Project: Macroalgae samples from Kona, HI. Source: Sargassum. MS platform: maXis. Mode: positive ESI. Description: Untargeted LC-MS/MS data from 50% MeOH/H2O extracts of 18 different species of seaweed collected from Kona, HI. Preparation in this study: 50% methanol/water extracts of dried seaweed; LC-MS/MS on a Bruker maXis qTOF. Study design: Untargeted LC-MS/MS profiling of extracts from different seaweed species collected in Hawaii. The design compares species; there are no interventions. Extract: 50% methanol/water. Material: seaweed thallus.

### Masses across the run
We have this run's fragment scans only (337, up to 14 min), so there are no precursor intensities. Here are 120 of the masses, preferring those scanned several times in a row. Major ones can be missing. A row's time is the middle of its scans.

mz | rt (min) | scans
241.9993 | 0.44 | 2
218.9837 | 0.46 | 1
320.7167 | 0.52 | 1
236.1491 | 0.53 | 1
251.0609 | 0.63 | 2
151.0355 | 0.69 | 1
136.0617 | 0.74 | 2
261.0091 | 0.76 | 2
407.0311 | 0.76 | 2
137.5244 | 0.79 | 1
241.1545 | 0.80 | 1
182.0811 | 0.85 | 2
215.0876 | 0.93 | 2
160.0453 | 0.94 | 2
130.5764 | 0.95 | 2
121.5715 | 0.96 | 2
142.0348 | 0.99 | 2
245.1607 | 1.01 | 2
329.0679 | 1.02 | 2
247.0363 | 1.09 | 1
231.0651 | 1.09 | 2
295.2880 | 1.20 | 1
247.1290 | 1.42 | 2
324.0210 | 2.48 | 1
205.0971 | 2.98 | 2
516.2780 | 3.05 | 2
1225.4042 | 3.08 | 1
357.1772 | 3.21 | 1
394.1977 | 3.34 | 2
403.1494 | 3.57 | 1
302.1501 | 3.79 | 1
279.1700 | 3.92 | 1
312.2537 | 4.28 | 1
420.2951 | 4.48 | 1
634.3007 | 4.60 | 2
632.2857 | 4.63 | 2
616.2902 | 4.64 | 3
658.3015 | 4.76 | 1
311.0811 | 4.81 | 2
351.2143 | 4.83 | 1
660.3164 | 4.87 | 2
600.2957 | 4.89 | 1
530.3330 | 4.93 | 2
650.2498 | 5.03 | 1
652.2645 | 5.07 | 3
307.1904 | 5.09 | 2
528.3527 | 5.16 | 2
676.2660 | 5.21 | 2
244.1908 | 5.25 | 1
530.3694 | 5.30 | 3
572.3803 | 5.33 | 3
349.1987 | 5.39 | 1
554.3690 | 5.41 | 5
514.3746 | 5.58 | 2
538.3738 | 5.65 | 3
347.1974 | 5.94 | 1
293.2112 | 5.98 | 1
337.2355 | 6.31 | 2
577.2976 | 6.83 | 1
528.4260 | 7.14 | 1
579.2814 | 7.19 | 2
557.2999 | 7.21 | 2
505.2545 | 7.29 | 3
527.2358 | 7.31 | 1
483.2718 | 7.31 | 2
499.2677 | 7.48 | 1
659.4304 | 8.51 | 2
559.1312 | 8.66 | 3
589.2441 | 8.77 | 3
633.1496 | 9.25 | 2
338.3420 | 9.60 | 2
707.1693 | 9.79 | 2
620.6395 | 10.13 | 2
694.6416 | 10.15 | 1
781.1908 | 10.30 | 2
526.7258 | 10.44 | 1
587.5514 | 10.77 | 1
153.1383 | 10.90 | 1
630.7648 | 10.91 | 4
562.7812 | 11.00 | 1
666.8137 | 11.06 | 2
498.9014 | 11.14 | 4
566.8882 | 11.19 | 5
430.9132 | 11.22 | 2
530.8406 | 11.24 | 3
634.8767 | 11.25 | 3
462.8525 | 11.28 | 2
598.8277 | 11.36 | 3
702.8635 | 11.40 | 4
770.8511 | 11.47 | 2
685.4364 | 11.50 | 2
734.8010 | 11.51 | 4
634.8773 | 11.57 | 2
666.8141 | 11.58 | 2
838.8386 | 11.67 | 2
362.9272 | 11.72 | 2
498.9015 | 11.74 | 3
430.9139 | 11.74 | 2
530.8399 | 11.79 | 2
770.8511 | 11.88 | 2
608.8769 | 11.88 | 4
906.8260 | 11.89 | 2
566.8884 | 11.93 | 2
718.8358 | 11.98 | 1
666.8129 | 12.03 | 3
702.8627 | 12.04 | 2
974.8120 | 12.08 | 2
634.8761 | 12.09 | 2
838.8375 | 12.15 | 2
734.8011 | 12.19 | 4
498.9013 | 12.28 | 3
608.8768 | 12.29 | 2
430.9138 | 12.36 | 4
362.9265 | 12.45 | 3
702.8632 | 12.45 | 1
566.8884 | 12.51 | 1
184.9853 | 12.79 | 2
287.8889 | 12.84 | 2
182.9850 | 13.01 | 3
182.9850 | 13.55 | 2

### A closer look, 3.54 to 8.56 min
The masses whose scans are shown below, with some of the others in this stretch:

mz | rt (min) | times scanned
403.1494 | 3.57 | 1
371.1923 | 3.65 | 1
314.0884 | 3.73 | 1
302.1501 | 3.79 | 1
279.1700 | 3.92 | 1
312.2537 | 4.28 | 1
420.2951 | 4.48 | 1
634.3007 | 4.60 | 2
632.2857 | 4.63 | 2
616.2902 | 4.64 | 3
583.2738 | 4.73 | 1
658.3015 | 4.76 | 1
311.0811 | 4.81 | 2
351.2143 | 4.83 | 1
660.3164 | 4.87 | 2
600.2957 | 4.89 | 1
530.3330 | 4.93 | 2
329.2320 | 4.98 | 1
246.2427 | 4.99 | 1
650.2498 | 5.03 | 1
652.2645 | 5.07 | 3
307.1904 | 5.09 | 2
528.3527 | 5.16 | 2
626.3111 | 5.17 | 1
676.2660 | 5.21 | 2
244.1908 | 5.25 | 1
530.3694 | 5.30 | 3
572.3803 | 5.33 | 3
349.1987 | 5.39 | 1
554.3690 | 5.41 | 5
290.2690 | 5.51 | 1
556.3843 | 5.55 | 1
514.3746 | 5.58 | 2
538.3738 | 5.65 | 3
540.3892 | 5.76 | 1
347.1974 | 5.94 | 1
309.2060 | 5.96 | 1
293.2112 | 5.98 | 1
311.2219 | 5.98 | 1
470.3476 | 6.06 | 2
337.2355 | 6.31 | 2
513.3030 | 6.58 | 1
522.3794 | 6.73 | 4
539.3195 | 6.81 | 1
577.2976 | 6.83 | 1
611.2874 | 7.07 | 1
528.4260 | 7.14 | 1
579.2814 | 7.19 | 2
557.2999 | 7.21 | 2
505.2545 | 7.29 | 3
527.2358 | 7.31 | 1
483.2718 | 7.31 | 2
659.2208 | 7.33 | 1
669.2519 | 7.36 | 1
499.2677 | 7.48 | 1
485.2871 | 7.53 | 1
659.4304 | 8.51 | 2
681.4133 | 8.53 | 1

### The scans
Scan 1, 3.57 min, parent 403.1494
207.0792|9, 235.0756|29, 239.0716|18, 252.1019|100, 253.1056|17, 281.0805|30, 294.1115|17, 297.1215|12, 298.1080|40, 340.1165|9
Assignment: Best ion formula, uncertain: C20H23N2O7+. Confidence 0.69.
Fragment ions: m/z 235.0756 C16H11O2+ | m/z 252.1019 C16H14NO2+ | m/z 281.0805 C17H13O4+ | m/z 294.1115 C18H16NO3+ | m/z 297.1215 C14H19NO6+• | m/z 298.1080 C17H16NO4+ | m/z 340.1165 C19H18NO5+ loss of CH5NO2
Chance of each structure for C20H22N2O7 [M+H]+: CC(=O)NC(Cc1ccc(O)c(-c2cc(CC(N)C(=O)O)ccc2O)c1)C(=O)O (in silico), p=12% | not listed, p=88%

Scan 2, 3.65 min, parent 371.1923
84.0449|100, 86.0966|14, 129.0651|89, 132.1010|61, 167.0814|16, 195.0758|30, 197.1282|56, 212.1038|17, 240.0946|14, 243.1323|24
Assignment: Likely formula C16H26N4O6 ([M+H]+, ion C16H27N4O6+). Confidence 0.81.
Fragment ions: m/z 84.0449 C4H6NO+ | m/z 86.0966 C5H12N+ | m/z 129.0651 C5H9N2O2+ | m/z 132.1010 C6H14NO2+ | m/z 167.0814 C8H11N2O2+ | m/z 195.0758 C9H11N2O3+ | m/z 197.1282 C10H17N2O2+ | m/z 212.1038 C9H14N3O3+
Chance of each structure for C16H26N4O6 [M+H]+: CC(C)CC(NC(=O)C(CCC(N)=O)NC(=O)C1CCC(=O)N1)C(=O)O (in silico), p=9% | CCC(C)C(NC(=O)C(CCC(N)=O)NC(=O)C1CCC(=O)N1)C(=O)O (in silico), p=3% | not listed, p=88%

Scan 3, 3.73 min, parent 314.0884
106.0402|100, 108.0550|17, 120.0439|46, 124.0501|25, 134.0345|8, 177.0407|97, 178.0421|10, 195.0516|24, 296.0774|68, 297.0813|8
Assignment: Likely 4-[(2,4-dioxo-1H-pteridin-6-yl)methylamino]benzoic acid, O=C(O)c1ccc(NCc2cnc3[nH]c(=O)[nH]c(=O)c3n2)cc1 (C14H11N5O4, [M+H]+). Confidence 0.75. Likely class: Pteridines and derivatives.
Fragment ions: m/z 106.0402 C5H4N3+ | m/z 108.0550 C5H6N3+ | m/z 120.0439 C7H6NO+ | m/z 124.0501 C5H6N3O+ | m/z 134.0345 C6H4N3O+ | m/z 177.0407 C7H5N4O2+ (piece *Cc1cnc2[nH]c(=O)[nH]c(=O)c2n1) | m/z 195.0516 C7H7N4O3+ | m/z 296.0774 C14H10N5O3+ loss of H2O
Chance of each structure for C14H11N5O4 [M+H]+: 4-[(2,4-dioxo-1H-pteridin-6-yl)methylamino]benzoic acid, O=C(O)c1ccc(NCc2cnc3[nH]c(=O)[nH]c(=O)c3n2)cc1, p=75% | not listed, p=25%

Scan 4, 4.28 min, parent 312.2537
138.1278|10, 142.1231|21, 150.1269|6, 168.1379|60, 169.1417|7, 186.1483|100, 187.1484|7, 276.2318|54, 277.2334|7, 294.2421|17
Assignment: Likely formula C18H33NO3 ([M+H]+, ion C18H34NO3+). Confidence 0.84.
Fragment ions: m/z 138.1278 C9H16N+ | m/z 142.1231 C8H16NO+ | m/z 150.1269 C10H16N+ | m/z 168.1379 C10H18NO+ | m/z 186.1483 C10H20NO2+ | m/z 276.2318 C18H30NO+ loss of 2 H2O | m/z 294.2421 C18H32NO2+ loss of H2O

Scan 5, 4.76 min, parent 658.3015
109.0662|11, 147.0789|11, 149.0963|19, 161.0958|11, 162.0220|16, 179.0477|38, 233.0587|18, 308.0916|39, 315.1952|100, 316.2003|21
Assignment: Low-mass fragments fit 149.0963 C10H13O+.

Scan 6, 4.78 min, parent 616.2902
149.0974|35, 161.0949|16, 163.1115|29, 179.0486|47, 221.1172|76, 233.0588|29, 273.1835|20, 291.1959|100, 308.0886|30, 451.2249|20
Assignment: Low-mass fragments fit 163.1115 C11H15O+.

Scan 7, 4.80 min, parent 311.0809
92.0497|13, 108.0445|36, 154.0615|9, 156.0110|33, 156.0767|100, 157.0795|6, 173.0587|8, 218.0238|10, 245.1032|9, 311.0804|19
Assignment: Likely Sulfadimethoxine, COc1cc(NS(=O)(=O)c2ccc(N)cc2)nc(OC)n1 (C12H14N4O4S, [M+H]+). Confidence 0.79. Likely class: Benzene and substituted derivatives.
Fragment ions: m/z 92.0497 C6H6N+ (piece *c1ccc(N)cc1) | m/z 108.0445 C6H6NO+ | m/z 154.0615 C6H8N3O2+ (piece *Nc1cc(OC)nc(OC)n1) | m/z 156.0110 C6H6NO2S+ (piece *S(=O)(=O)c1ccc(N)cc1) | m/z 156.0767 C6H10N3O2+ (piece *Nc1cc(OC)nc(OC)n1) | m/z 218.0238 C6H8N3O4S+ (piece *S(=O)(=O)Nc1cc(OC)nc(OC)n1) | m/z 245.1032 C12H13N4O2+ loss of H2O2S | m/z 311.0804 precursor
Chance of each structure for C12H14N4O4S [M+H]+: Sulfadimethoxine, COc1cc(NS(=O)(=O)c2ccc(N)cc2)nc(OC)n1, p=79% | sulphamoprine, COc1cc(OC)nc(NS(=O)(=O)c2ccc(N)cc2)n1, p=9% | Sulfadoxine, COc1ncnc(NS(=O)(=O)c2ccc(N)cc2)c1OC, p=5% | not listed, p=7%

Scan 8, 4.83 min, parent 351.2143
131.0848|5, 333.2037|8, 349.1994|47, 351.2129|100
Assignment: Best ion formula, uncertain: C18H32NaO5+.

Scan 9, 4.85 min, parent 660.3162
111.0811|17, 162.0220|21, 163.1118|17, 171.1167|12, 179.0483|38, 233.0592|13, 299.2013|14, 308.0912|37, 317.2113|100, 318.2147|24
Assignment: Likely formula C30H49N3O11S ([M+H]+, ion C30H50N3O11S+). Confidence 0.91. Likely class: Carboxylic acids and derivatives.
Fragment ions: m/z 111.0811 C7H11O+ | m/z 162.0220 C5H8NO3S+ | m/z 163.1118 C11H15O+ | m/z 171.1167 C13H15+ | m/z 299.2013 C20H27O2+ | m/z 317.2113 C20H29O3+

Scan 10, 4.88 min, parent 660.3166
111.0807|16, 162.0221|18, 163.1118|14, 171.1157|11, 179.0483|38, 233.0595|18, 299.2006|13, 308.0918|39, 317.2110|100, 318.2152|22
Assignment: Likely formula C30H49N3O11S ([M+H]+, ion C30H50N3O11S+). Confidence 0.92.
Fragment ions: m/z 111.0807 C7H11O+ | m/z 162.0221 C5H8NO3S+ | m/z 163.1118 C11H15O+ | m/z 299.2006 C20H27O2+ | m/z 317.2110 C20H29O3+

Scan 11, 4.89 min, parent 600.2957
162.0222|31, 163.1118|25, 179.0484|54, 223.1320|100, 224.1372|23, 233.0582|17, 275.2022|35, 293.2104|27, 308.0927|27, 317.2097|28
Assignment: Low-mass fragments fit 163.1118 C11H15O+.

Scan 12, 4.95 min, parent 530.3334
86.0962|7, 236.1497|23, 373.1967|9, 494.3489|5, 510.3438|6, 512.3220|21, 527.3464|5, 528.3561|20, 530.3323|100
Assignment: Precursor loses H2O to 512.3220. Low-mass fragments fit 86.0962 C5H12N+. Possible markers: 86.0962 (leucine or isoleucine immonium).

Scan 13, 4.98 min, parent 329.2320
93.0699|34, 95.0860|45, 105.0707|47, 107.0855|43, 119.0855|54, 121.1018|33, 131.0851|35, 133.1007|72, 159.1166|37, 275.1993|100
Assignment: Best ion formula, uncertain: C18H33O5+. Confidence 0.79.
Fragment ions: m/z 93.0699 C7H9+ | m/z 95.0860 C7H11+ | m/z 105.0707 C8H9+ | m/z 107.0855 C8H11+ | m/z 119.0855 C9H11+ | m/z 121.1018 C9H13+ | m/z 131.0851 C10H11+ | m/z 133.1007 C10H13+ | m/z 159.1166 C12H15+ | m/z 275.1993 C18H27O2+ loss of 3 H2O

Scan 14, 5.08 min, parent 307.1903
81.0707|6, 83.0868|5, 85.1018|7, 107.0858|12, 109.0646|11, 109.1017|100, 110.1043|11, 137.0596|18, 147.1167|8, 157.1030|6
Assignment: Composition C18H27O4+; not identified further. Confidence 0.99.
Fragment ions: m/z 81.0707 C6H9+ | m/z 85.1018 C6H13+ | m/z 107.0858 C8H11+ | m/z 109.0646 C7H9O+ | m/z 109.1017 C8H13+ | m/z 137.0596 C8H9O2+ | m/z 147.1167 C11H15+

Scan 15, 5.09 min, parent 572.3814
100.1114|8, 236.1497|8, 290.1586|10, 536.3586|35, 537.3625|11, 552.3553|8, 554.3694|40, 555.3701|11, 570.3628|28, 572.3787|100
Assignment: Precursor loses H2O to 554.3694, 2 H2O to 536.3586. Low-mass fragments fit 100.1114 C6H14N+.

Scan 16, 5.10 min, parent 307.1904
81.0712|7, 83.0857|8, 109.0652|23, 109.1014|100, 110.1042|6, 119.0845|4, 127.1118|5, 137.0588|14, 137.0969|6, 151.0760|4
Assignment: Composition C18H27O4+; not identified further. Confidence 0.99.
Fragment ions: m/z 83.0857 C6H11+ | m/z 109.0652 C7H9O+ | m/z 109.1014 C8H13+ | m/z 119.0845 C9H11+ | m/z 127.1118 C8H15O+ | m/z 137.0588 C8H9O2+ | m/z 137.0969 C9H13O+ | m/z 151.0760 C9H11O2+

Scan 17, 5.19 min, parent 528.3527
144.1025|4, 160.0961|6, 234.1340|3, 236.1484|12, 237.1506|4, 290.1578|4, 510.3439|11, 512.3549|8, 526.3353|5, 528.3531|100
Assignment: Best ion formula, uncertain: C28H50NO8+. A better scan would help confirm this. Confidence 0.66.
Fragment ions: m/z 144.1025 C7H14NO2+ | m/z 160.0961 C7H14NO3+ | m/z 234.1340 C10H20NO5+ | m/z 236.1484 C10H22NO5+ | m/z 510.3439 C28H48NO7+ loss of H2O | m/z 528.3531 precursor

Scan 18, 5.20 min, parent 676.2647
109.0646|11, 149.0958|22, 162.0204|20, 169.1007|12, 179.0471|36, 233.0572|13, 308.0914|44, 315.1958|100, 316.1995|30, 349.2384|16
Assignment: Formula candidates: C39H38N3O8+ 0.08. Low-mass fragments fit 169.1007 C13H13+, 109.0646 C7H9O+.

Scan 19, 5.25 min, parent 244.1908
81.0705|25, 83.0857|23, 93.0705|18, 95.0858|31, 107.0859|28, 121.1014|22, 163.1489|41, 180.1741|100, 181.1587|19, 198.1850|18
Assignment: Likely formula C13H25NO3 ([M+H]+, ion C13H26NO3+). Confidence 0.99. Likely class: Fatty Acyls.
Fragment ions: m/z 81.0705 C6H9+ | m/z 83.0857 C6H11+ | m/z 93.0705 C7H9+ | m/z 95.0858 C7H11+ | m/z 107.0859 C8H11+ | m/z 121.1014 C9H13+ | m/z 163.1489 C12H19+ | m/z 180.1741 C12H22N+ loss of CH2O2 + H2O | m/z 181.1587 C12H21O+ loss of CH5NO2 | m/z 198.1850 C12H24NO+ loss of CH2O2
Chance of each structure for C13H25NO3 [M+H]+: 13-amino-13-oxotridecanoic acid, NC(=O)CCCCCCCCCCCC(=O)O (in silico), p=14% | not listed, p=86%

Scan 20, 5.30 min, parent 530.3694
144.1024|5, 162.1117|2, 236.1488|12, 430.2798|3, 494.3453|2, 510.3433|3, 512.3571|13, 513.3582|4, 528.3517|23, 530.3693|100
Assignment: Likely formula C28H51NO8 ([M+H]+, ion C28H52NO8+). A better scan would help confirm this. Confidence 0.88.
Fragment ions: m/z 144.1024 C7H14NO2+ | m/z 162.1117 C7H16NO3+ | m/z 236.1488 C10H22NO5+ | m/z 430.2798 C22H40NO7+ | m/z 494.3453 C28H48NO6+ loss of 2 H2O | m/z 512.3571 C28H50NO7+ loss of H2O | m/z 530.3693 precursor

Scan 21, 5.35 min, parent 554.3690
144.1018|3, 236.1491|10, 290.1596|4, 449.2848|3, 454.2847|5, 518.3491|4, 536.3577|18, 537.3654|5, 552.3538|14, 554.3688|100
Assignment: Precursor loses H2O to 536.3577, 2 H2O to 518.3491. Low-mass fragments fit 144.1018 C7H14NO2+.

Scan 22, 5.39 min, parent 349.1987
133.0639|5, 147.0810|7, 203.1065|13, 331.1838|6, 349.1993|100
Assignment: Best ion formula, uncertain: C18H30NaO5+. Another ion of the same compound would help confirm this.

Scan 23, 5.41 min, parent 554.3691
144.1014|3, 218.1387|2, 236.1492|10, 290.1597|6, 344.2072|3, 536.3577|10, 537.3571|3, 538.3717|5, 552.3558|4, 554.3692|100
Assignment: Precursor ion composition C30H52NO8+; no structure assigned.
Fragment ions: m/z 144.1014 C7H14NO2+ | m/z 218.1387 C10H20NO4+ | m/z 236.1492 C10H22NO5+ | m/z 290.1597 C13H24NO6+ | m/z 344.2072 C17H30NO6+ | m/z 536.3577 C30H50NO7+ loss of H2O | m/z 554.3692 precursor

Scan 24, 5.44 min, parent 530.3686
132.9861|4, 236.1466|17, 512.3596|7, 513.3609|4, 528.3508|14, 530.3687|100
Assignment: Composition C28H52NO8+; not identified further. A better scan would help confirm this.

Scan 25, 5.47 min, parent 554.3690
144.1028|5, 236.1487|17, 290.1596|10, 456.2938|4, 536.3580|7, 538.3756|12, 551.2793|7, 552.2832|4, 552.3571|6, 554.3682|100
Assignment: Formula candidates: C30H52NO8+ 0.89. The first would be C30H51NO8 as [M+H]+. If C30H52NO8+: fragment formulas: 536.3580 C30H50NO7+, 456.2938 C24H42NO7+, 290.1596 C13H24NO6+, 236.1487 C10H22NO5+, 144.1028 C7H14NO2+. Precursor loses H2O to 536.3580.

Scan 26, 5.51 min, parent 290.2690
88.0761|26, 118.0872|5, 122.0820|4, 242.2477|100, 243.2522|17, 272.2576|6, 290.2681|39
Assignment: Best ion formula, uncertain: C16H36NO3+. Confidence 0.50.
Fragment ions: m/z 88.0761 C4H10NO+ | m/z 122.0820 C4H12NO3+ | m/z 242.2477 C15H32NO+ loss of CH4O2 | m/z 272.2576 C16H34NO2+ loss of H2O | m/z 290.2681 precursor
Chance of each structure for C16H36NO3 [M]+: dodecyl-hydroxy-bis(2-hydroxyethyl)azanium, CCCCCCCCCCCC[N+](O)(CCO)CCO, p=43% | not listed, p=57%

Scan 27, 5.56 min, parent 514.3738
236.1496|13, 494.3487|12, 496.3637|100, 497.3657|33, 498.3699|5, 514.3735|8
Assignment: Best ion formula, uncertain: C28H52NO7+. Confidence 0.60.
Fragment ions: m/z 236.1496 C10H22NO5+ | m/z 496.3637 C28H50NO6+ loss of H2O | m/z 514.3735 precursor

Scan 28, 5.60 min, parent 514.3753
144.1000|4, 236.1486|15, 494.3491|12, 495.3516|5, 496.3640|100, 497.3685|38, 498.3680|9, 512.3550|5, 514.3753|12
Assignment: Best ion formula, uncertain: C28H52NO7+. Confidence 0.60.
Fragment ions: m/z 236.1486 C10H22NO5+ | m/z 496.3640 C28H50NO6+ loss of H2O | m/z 514.3753 precursor

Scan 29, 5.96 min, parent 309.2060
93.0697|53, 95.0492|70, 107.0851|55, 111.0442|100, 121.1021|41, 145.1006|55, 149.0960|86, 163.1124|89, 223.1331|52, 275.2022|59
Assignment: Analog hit: FA 18:3;O2 | [M+H-H2O]+ | delta +15.9949 | +O. Ion formula C18H29O4+. The link is tentative.
Fragment ions: m/z 93.0697 C7H9+ | m/z 95.0492 C6H7O+ | m/z 107.0851 C8H11+ | m/z 111.0442 C6H7O2+ | m/z 121.1021 C9H13+ | m/z 145.1006 C11H13+ | m/z 149.0960 C10H13O+ | m/z 163.1124 C11H15O+ | m/z 223.1331 C13H19O3+ loss of C5H10O

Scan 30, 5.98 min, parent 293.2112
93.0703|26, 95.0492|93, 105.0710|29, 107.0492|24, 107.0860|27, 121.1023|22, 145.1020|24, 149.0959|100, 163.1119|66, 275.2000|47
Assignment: Composition C18H29O3+; not identified further. Confidence 1.00.
Fragment ions: m/z 93.0703 C7H9+ | m/z 95.0492 C6H7O+ | m/z 107.0492 C7H7O+ | m/z 107.0860 C8H11+ | m/z 145.1020 C11H13+ | m/z 149.0959 C10H13O+ | m/z 163.1119 C11H15O+ | m/z 275.2000 C18H27O2+ loss of H2O

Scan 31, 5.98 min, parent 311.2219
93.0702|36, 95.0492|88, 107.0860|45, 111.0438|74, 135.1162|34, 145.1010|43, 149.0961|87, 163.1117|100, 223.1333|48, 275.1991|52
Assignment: Composition C18H31O4+; not identified further. Confidence 1.00.
Fragment ions: m/z 93.0702 C7H9+ | m/z 95.0492 C6H7O+ | m/z 107.0860 C8H11+ | m/z 111.0438 C6H7O2+ | m/z 135.1162 C10H15+ | m/z 145.1010 C11H13+ | m/z 149.0961 C10H13O+ | m/z 163.1117 C11H15O+ | m/z 223.1333 C13H19O3+ loss of C5H12O

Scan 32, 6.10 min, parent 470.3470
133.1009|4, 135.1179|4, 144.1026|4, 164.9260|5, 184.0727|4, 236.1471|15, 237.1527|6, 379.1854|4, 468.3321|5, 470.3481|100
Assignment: Best ion formula, uncertain: C26H48NO6+.

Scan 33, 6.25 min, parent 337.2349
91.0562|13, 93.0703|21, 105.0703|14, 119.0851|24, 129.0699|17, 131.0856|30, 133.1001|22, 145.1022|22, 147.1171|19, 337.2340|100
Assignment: Low-mass fragments fit 131.0856 C10H11+, 129.0699 C10H9+, 119.0851 C9H11+, 105.0703 C8H9+, 93.0703 C7H9+.

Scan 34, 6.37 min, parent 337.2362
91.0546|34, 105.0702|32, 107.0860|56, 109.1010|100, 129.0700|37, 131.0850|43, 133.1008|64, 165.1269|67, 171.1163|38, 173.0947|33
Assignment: Composition C20H33O4+; not identified further. Confidence 1.00.
Fragment ions: m/z 91.0546 C7H7+ | m/z 105.0702 C8H9+ | m/z 107.0860 C8H11+ | m/z 109.1010 C8H13+ | m/z 129.0700 C10H9+ | m/z 131.0850 C10H11+ | m/z 133.1008 C10H13+ | m/z 165.1269 C11H17O+ | m/z 171.1163 C13H15+

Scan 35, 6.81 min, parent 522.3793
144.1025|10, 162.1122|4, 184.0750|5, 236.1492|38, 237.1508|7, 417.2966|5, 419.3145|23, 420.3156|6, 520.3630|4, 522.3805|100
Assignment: LDGTS 20:4, C30H51NO6, [M+H]+; lyso-DGTS or lyso-DGTA betaine lipid by its class-specific fragments.
Fragment ions: m/z 144.1025 C7H14NO2+ | m/z 162.1122 C7H16NO3+ | m/z 236.1492 C10H22NO5+ | m/z 419.3145 C26H43O4+ | m/z 522.3805 precursor

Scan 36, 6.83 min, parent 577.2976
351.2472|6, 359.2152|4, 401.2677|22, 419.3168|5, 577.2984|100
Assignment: Best ion formula, uncertain: C29H46NaO10+. Confidence 0.88.
Fragment ions: m/z 419.3168 C26H43O4+ | m/z 577.2984 precursor

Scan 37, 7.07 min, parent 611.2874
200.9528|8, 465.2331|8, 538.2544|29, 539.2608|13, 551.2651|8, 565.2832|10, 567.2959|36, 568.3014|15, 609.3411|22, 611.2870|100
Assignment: Likely formula C35H38N4O6 ([M+H]+, ion C35H39N4O6+). Confidence 0.87. Likely class: Tetrapyrroles and derivatives.
Fragment ions: m/z 465.2331 C34H29N2+ | m/z 551.2651 C33H35N4O4+ loss of C2H4O2 | m/z 565.2832 C34H37N4O4+ loss of CH2O2 | m/z 567.2959 C34H39N4O4+ loss of CO2 | m/z 611.2870 precursor
Chance of each structure for C35H38N4O6 [M+H]+: CCC1c2cc3[nH]c4c(c3C)C(=O)C(C(=O)O)c4c3nc(cc4[nH]c(cc(n2)C1C)c(C(C)=O)c4C)C(C)C3CCC(=O)OC, p=13% | C=Cc1c(C)c2cc3nc(c(CC(=O)O)c4[nH]c(c(C)c5nc(cc1[nH]2)C(C)=C5CC)c(C)c4C(=O)O)C(CCC(=O)O)C3C, p=7% | C=Cc1c(C)c2cc3nc(c(CC(=O)OC)c4nc(cc5[nH]c(cc1[nH]2)c(C)c5CC)C(C)=C4C(=O)O)C(CCC(=O)O)C3C, p=5% | C=CC1=C(C)c2cc3nc(c(CC(=O)O)c4[nH]c(cc5[nH]c(cc1n2)c(C)c5CC)c(C)c4C(=O)O)C(CCC(=O)O)C3CC, p=4% | CCC1=C(C)C2=NC1=CC1=NC(=C(CC(=O)O)C3=NC(=CC4=NC(=C2)C(CC)=C4C)C(C)C3CCC(=O)OC)C(C(=O)O)=C1C (in silico), p=3% | not listed, p=68%

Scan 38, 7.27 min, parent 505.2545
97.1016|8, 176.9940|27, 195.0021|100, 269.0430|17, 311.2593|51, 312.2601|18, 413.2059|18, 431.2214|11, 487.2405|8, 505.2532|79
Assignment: [M+Na]+ of LPG 16:1, C22H43O9P. Confidence 0.96.
Fragment ions: m/z 97.1016 C7H13+ | m/z 195.0021 C3H9NaO6P+ | m/z 311.2593 C19H35O3+ | m/z 413.2059 C19H35NaO6P+ loss of C3H8O3 | m/z 505.2532 precursor

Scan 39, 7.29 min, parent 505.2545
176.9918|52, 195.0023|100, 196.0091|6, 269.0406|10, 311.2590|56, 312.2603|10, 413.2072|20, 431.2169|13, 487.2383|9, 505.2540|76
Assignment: [M+Na]+ of LPG 16:1, C22H43O9P. Confidence 0.98.
Fragment ions: m/z 176.9918 C3H7NaO5P+ | m/z 195.0023 C3H9NaO6P+ | m/z 269.0406 C6H15NaO8P+ | m/z 311.2590 C19H35O3+ | m/z 431.2169 C19H37NaO7P+ loss of C3H6O2 | m/z 505.2540 precursor

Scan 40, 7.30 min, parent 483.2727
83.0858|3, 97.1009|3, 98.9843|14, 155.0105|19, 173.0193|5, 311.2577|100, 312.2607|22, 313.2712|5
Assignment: Comes out with scan 38, and the two masses fit one molecule, C22H43O9P, as [M+Na]+ there and [M+H]+ here. A weak lead: LPG 16:1, C22H43O9P, [M+H]+. Confidence 0.57.
Fragment ions: m/z 98.9843 H4O4P+ | m/z 155.0105 C3H8O5P+ | m/z 311.2577 C19H35O3+

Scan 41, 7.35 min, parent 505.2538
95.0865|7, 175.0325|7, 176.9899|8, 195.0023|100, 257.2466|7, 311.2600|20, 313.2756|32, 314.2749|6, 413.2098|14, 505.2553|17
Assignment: Likely formula C22H43O9P ([M+Na]+, ion C22H43NaO9P+). Confidence 0.98. Likely class: Glycerophospholipids.
Fragment ions: m/z 195.0023 C3H9NaO6P+ | m/z 257.2466 C16H33O2+ | m/z 413.2098 C21H34O6P+ | m/z 505.2553 precursor

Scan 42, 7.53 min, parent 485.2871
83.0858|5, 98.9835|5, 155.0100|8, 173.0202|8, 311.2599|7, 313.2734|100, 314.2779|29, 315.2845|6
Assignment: LPG 16:0, C22H45O9P, [M+H]+ (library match). Compound class: lysophosphatidylglycerol.
Fragment ions: m/z 155.0100 C3H8O5P+ | m/z 173.0202 C3H10O6P+ | m/z 313.2734 C19H37O3+

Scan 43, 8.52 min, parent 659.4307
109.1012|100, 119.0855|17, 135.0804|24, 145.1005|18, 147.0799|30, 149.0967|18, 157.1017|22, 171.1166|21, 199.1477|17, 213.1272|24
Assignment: C42H58O6, seen as [M+H]+. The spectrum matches Fucoxanthin, CC(=O)OC1CC(C)(C)C(=C=CC(C)=CC=CC(C)=CC=CC=C(C)C=CC=C(C)C(=O)CC23OC2(C)CC(O)CC3(C)C)C(C)(O)C1 (MSI level 2).
Fragment ions: m/z 109.1012 C8H13+ | m/z 119.0855 C9H11+ | m/z 135.0804 C9H11O+ | m/z 145.1005 C11H13+ | m/z 147.0799 C10H11O+ | m/z 149.0967 C10H13O+ | m/z 157.1017 C12H13+ | m/z 171.1166 C13H15+ | m/z 199.1477 C15H19+ | m/z 213.1272 C15H17O+

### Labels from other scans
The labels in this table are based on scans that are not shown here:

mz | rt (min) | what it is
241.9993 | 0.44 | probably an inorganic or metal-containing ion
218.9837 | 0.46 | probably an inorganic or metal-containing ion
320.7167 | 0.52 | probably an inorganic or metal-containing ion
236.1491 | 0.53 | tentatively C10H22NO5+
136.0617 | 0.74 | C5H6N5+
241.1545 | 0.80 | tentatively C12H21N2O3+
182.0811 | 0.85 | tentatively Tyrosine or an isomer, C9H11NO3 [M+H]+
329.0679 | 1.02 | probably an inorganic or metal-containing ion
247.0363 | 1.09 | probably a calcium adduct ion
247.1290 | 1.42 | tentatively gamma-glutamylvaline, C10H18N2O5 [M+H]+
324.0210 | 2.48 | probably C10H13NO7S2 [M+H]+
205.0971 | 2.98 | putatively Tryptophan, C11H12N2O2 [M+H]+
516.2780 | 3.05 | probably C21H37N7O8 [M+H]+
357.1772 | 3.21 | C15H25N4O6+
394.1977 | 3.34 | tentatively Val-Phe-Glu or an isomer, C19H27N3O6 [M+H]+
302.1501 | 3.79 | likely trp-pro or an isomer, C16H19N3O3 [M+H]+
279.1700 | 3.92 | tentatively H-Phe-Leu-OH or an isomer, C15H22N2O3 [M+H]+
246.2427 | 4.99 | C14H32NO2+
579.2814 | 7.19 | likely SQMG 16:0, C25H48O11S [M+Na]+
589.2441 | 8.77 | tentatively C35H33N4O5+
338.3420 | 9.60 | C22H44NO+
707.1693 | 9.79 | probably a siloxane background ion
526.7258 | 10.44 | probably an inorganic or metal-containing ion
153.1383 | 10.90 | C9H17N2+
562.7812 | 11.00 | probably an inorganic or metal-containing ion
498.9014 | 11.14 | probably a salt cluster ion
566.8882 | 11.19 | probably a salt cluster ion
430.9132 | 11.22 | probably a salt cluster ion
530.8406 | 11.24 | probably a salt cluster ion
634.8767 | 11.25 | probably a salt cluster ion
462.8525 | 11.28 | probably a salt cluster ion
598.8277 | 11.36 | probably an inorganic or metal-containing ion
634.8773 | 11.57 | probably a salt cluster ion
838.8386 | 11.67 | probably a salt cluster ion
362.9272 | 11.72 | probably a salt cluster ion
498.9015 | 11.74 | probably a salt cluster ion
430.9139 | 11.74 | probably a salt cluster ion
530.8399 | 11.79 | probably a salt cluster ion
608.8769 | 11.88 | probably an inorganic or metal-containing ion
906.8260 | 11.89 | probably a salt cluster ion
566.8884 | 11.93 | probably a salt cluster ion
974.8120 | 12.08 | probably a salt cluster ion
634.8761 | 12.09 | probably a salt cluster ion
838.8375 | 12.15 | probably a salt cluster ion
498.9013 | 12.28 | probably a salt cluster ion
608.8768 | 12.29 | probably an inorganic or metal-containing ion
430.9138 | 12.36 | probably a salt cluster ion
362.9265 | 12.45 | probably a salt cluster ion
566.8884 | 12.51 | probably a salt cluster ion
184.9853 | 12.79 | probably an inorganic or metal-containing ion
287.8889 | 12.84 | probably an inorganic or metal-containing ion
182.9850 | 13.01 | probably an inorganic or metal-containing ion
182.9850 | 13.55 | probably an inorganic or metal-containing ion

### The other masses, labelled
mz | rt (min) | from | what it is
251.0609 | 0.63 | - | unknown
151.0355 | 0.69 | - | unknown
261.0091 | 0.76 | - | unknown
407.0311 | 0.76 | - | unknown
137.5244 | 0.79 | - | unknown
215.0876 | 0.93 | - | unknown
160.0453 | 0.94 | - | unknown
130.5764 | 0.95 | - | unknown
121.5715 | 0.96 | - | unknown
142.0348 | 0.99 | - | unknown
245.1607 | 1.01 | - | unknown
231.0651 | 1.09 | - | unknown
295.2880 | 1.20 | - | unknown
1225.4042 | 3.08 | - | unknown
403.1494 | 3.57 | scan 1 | tentatively C20H23N2O7+
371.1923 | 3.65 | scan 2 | probably C16H26N4O6 [M+H]+
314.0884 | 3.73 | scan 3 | likely 4-[(2,4-dioxo-1H-pteridin-6-yl)methylamino]benzoic acid, C14H11N5O4 [M+H]+
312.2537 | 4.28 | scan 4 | probably C18H33NO3 [M+H]+
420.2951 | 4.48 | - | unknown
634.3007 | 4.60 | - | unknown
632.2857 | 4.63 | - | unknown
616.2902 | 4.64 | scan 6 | unknown
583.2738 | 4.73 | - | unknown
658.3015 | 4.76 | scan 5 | unknown
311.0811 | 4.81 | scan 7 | likely Sulfadimethoxine, C12H14N4O4S [M+H]+, often an added standard
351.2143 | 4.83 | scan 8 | tentatively C18H32NaO5+
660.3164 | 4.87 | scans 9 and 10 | probably C30H49N3O11S [M+H]+
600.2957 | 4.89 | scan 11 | unknown
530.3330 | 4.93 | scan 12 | unknown
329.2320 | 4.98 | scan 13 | tentatively C18H33O5+
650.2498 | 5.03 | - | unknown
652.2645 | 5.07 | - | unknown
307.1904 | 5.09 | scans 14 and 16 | C18H27O4+
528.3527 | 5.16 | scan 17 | tentatively C28H50NO8+
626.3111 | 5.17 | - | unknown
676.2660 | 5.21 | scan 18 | unknown
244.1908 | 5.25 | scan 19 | probably C13H25NO3 [M+H]+
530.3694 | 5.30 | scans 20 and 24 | probably C28H51NO8 [M+H]+
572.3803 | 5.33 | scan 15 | unknown
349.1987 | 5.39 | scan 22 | tentatively C18H30NaO5+
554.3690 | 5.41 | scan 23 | C30H52NO8+
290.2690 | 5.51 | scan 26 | tentatively C16H36NO3+
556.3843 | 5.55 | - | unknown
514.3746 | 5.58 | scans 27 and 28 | tentatively C28H52NO7+
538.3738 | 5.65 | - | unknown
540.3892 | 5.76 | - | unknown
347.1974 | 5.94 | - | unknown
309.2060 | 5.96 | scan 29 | C18H29O4+
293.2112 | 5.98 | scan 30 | C18H29O3+
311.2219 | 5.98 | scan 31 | C18H31O4+
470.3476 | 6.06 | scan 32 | tentatively C26H48NO6+
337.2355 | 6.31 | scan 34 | C20H33O4+
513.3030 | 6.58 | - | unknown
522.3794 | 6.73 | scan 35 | LDGTS 20:4, C30H51NO6 [M+H]+
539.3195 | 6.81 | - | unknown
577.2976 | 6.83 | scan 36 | tentatively C29H46NaO10+
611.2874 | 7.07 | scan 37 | probably C35H38N4O6 [M+H]+
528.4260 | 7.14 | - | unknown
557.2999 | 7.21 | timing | probably [M+H]+ of the molecule that gives 579.2814 (likely SQMG 16:0)
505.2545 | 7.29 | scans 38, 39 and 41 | LPG 16:1, C22H43O9P [M+Na]+
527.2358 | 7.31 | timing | probably [M+2Na-H]+ of the molecule that gives 505.2545 (LPG 16:1)
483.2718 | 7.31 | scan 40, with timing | probably [M+H]+ of the molecule that gives 505.2545 (LPG 16:1)
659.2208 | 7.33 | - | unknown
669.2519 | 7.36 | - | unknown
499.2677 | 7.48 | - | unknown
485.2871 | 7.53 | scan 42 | putatively LPG 16:0, C22H45O9P [M+H]+
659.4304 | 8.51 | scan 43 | putatively Fucoxanthin, C42H58O6 [M+H]+
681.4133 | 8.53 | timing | probably [M+Na]+ of the molecule that gives 659.4304 (putatively Fucoxanthin)
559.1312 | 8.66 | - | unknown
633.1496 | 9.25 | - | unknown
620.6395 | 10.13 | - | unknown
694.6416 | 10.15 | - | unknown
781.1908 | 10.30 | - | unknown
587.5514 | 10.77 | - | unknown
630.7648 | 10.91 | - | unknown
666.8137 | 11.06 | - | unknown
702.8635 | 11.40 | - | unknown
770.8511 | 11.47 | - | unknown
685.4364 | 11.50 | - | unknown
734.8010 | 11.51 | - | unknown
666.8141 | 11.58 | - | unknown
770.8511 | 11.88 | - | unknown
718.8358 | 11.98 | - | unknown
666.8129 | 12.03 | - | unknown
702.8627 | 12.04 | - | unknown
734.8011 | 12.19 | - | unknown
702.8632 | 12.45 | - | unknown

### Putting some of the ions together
- At 7.19 min, 2 masses probably come from one molecule, likely SQMG 16:0 (C25H48O11S): 579.2814 [M+Na]+ and 557.2999 [M+H]+.
- At 7.29 min, 3 masses probably come from one molecule, LPG 16:1 (C22H43O9P): 505.2545 [M+Na]+, 483.2718 [M+H]+ and 527.2358 [M+2Na-H]+.
- At 8.51 min, 2 masses probably come from one molecule, putatively Fucoxanthin (C42H58O6): 659.4304 [M+H]+ and 681.4133 [M+Na]+.